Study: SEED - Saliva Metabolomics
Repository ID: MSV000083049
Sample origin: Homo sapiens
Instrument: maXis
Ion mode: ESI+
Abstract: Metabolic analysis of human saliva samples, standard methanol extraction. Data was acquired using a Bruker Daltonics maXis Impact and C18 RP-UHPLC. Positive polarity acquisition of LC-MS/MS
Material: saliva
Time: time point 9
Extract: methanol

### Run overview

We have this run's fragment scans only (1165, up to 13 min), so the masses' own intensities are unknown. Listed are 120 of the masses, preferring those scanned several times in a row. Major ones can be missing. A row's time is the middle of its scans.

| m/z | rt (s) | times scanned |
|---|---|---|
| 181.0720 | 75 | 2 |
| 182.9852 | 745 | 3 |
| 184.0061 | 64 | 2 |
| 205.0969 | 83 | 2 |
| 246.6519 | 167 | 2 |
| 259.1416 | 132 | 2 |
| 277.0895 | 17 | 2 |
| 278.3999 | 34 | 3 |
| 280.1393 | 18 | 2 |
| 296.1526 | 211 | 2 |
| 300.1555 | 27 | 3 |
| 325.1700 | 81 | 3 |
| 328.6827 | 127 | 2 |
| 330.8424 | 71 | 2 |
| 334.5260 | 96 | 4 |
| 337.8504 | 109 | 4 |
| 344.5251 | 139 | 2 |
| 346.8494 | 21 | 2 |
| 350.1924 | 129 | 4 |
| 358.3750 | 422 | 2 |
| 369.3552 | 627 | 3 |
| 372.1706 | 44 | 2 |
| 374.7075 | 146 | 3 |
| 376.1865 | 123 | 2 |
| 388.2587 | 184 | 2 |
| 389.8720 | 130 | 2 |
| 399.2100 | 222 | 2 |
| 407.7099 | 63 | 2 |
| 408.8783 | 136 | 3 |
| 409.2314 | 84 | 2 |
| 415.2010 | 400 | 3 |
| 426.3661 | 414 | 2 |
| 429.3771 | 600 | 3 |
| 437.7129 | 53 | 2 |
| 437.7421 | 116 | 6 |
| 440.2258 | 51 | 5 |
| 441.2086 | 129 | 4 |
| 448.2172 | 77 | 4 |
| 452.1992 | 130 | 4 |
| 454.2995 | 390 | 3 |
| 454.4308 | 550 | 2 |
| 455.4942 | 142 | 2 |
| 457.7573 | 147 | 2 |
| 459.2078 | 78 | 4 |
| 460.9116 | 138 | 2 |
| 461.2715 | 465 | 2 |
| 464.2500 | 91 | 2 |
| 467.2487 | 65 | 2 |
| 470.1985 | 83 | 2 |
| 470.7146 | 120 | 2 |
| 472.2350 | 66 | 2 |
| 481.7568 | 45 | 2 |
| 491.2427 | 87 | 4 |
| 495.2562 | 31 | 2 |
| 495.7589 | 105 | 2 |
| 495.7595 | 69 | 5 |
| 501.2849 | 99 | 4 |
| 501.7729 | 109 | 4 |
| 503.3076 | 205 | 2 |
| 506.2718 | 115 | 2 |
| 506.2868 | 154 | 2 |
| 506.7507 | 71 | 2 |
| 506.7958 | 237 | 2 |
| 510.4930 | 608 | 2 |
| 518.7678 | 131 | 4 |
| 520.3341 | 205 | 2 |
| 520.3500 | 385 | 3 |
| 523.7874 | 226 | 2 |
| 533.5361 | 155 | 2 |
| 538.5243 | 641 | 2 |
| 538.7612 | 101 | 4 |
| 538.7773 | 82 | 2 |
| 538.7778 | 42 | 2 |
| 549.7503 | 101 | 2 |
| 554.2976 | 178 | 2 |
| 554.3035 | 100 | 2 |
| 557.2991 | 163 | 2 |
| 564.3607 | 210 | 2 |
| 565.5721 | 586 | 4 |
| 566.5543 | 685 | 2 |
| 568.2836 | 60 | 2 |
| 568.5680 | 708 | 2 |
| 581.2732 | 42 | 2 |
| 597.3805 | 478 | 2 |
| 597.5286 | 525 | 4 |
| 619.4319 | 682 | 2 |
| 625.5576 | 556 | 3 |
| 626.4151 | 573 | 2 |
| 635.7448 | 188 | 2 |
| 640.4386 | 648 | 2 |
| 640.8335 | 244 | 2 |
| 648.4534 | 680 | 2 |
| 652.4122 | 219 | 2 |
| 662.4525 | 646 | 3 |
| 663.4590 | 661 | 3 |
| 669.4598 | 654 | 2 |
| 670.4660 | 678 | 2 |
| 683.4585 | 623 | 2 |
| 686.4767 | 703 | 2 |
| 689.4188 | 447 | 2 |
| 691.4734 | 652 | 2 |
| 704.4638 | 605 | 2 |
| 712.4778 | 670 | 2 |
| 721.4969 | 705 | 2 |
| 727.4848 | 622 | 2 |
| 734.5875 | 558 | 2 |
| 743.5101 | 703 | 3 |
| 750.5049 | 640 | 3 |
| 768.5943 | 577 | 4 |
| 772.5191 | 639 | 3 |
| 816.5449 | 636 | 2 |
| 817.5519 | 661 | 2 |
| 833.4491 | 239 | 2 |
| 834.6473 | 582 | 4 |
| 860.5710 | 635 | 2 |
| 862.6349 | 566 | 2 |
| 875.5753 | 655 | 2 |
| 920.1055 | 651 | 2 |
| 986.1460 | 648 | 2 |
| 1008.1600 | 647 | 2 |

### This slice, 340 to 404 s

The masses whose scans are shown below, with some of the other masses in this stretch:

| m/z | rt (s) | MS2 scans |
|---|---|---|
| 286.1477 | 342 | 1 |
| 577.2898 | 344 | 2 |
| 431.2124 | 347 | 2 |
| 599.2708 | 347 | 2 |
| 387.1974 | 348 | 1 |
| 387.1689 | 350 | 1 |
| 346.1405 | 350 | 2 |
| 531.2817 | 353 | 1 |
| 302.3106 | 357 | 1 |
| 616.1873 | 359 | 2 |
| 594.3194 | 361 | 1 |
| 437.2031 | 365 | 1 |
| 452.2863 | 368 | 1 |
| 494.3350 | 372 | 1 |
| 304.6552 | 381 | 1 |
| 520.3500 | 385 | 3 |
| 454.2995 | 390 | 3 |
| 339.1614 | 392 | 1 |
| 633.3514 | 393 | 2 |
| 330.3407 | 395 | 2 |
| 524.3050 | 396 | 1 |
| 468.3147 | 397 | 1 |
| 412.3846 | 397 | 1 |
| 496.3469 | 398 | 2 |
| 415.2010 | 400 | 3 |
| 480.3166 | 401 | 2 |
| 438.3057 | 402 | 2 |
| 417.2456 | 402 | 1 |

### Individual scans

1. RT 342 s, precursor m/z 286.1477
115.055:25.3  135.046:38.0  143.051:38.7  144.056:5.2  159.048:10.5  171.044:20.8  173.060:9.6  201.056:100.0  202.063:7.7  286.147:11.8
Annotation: Best ion formula, uncertain: C17H20NO3+. This scan alone may not settle the call.
Peak formulas, by exact mass: 115.055: C9H7+; 135.046: C8H7O2+; 143.051: C10H7O+; 171.044: C11H7O2+; 173.060: C11H9O2+; 201.056: C12H9O3+ loss of C5H11N; 286.147: precursor

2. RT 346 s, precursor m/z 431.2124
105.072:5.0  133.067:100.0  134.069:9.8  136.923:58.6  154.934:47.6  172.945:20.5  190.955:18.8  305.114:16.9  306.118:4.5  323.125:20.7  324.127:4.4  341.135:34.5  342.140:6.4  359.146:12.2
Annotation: Best ion formula, uncertain: C24H31O7+. Some main peaks are unassigned, so the spectrum may be mixed.

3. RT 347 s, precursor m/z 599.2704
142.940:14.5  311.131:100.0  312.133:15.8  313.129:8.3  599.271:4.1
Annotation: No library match. Ranked ion formulas (unconfirmed): C28H48NaO8S2+, score 0.10.

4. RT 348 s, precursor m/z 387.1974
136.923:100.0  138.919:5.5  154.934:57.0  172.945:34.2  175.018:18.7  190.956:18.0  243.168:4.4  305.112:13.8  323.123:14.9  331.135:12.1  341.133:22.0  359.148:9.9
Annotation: Best ion formula, uncertain: C21H27N2O5+. This scan alone may not settle the call. Some main peaks are unassigned, so the spectrum may be mixed.

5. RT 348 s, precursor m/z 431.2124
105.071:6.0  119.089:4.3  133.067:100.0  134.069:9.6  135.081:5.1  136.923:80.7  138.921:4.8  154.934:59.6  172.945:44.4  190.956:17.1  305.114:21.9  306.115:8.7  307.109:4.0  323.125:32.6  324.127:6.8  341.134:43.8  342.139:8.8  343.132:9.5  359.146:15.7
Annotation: Best ion formula, uncertain: C24H31O7+. Some main peaks are unassigned, so the spectrum may be mixed.

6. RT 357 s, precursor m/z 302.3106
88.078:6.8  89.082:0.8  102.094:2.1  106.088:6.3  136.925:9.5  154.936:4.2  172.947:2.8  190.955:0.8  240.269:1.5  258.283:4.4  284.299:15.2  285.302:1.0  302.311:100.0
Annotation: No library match. No confident formula. Losses from the precursor: H2O to 284.299. Small ions: 88.078 C4H10NO+.

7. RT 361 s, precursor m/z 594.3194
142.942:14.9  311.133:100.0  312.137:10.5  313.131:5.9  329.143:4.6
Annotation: Best ion formula, uncertain: C24H49N3NaO12+. This ion alone may not settle the call.
Peak formulas, by exact mass: 311.133: C12H23O9+; 329.143: C12H25O10+

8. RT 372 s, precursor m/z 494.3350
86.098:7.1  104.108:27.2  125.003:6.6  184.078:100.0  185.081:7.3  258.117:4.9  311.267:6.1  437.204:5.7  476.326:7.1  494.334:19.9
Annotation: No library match. No confident formula. Small ions: 104.108 C5H14NO+, 86.098 C5H12N+.

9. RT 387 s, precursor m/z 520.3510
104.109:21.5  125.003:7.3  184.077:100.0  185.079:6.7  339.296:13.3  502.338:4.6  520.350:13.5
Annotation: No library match. No confident formula. Small ions: 104.109 C5H14NO+.

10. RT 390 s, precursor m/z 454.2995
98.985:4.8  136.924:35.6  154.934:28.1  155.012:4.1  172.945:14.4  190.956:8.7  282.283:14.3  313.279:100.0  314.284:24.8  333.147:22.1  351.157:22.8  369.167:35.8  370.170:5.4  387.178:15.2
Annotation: Best ion formula, uncertain: C21H45NO7P+. This scan alone may not settle the call. Some main peaks are unassigned, so the spectrum may be mixed.

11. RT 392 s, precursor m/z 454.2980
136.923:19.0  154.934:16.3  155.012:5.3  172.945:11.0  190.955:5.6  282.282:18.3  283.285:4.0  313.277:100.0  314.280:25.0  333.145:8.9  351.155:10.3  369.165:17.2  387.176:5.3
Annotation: Likely the lipid LPE 16:0 (C21H44NO7P, [M+H]+).
Peak formulas, by exact mass: 282.282: C18H36NO+; 313.277: C19H37O3+

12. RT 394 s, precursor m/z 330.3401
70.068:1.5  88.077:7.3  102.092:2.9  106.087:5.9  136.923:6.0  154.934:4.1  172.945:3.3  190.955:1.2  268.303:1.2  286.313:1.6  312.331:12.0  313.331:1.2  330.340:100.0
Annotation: Ion formula C20H44NO2+; adduct and structure open. This scan alone may not settle the call.

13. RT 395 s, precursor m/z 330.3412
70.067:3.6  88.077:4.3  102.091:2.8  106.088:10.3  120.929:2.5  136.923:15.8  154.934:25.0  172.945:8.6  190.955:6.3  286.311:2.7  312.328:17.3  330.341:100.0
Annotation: Ion formula C20H44NO2+; adduct and structure open.

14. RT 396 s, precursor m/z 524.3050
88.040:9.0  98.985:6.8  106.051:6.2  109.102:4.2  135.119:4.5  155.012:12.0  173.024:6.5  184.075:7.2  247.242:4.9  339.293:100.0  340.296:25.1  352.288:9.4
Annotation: Ion formula C24H47NO9P+; adduct and structure open. Class: Glycerophospholipids.
Peak formulas, by exact mass: 88.040: C3H6NO2+; 98.985: H4O4P+; 106.051: C3H8NO3+; 109.102: C8H13+; 247.242: C18H31+; 339.293: C21H39O3+; 352.288: C21H38NO3+

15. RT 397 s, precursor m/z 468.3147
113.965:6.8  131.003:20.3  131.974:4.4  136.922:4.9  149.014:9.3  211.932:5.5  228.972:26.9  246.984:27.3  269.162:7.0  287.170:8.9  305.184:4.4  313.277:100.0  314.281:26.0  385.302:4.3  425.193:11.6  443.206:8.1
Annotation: Ion formula C22H47NO7P+; adduct and structure open. This scan alone may not settle the call.

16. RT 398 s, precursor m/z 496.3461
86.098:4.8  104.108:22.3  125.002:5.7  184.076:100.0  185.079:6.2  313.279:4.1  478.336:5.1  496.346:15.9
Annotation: Ion formula C24H51NO7P+; adduct and structure open. Class: Glycerophospholipids.
Peak formulas, by exact mass: 86.098: C5H12N+; 104.108: C5H14NO+; 125.002: C2H6O4P+; 478.336: C24H49NO6P+ loss of H2O; 496.346: precursor

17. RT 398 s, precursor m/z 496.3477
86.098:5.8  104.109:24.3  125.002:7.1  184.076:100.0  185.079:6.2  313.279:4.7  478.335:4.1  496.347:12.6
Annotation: Ion formula C24H51NO7P+; adduct and structure open. Class: Glycerophospholipids.
Peak formulas, by exact mass: 86.098: C5H12N+; 104.109: C5H14NO+; 125.002: C2H6O4P+; 184.076: C12H10NO+; 478.335: C24H49NO6P+ loss of H2O

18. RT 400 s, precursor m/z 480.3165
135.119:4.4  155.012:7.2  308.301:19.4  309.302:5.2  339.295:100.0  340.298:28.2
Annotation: Ion formula C23H47NO7P+; adduct and structure open.

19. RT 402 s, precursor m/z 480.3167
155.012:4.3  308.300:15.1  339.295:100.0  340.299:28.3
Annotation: Ion formula C23H47NO7P+; adduct and structure open.

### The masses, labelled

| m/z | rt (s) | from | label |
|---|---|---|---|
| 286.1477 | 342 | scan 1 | tentatively C17H20NO3+ |
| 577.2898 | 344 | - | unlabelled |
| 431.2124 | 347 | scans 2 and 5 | tentatively C24H31O7+ (the spectrum may be mixed) |
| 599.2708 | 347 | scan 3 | unlabelled |
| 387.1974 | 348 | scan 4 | tentatively C21H27N2O5+ (the spectrum may be mixed) |
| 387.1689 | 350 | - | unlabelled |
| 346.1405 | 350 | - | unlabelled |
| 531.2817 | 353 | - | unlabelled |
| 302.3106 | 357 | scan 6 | unlabelled |
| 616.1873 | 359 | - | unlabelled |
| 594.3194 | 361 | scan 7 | tentatively C24H49N3NaO12+ |
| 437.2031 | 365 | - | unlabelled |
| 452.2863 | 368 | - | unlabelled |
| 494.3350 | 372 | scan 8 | unlabelled |
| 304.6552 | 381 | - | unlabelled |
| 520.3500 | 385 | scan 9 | unlabelled |
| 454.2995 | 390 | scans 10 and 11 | likely LPE 16:0, C21H44NO7P [M+H]+ |
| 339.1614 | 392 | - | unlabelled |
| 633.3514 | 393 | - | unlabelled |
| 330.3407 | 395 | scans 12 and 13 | probably C20H44NO2+ |
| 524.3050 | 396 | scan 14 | C24H47NO9P+ |
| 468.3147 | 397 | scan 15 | probably C22H47NO7P+ |
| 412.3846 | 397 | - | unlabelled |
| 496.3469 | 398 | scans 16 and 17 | C24H51NO7P+ |
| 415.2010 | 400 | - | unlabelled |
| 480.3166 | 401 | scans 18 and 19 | probably C23H47NO7P+ |
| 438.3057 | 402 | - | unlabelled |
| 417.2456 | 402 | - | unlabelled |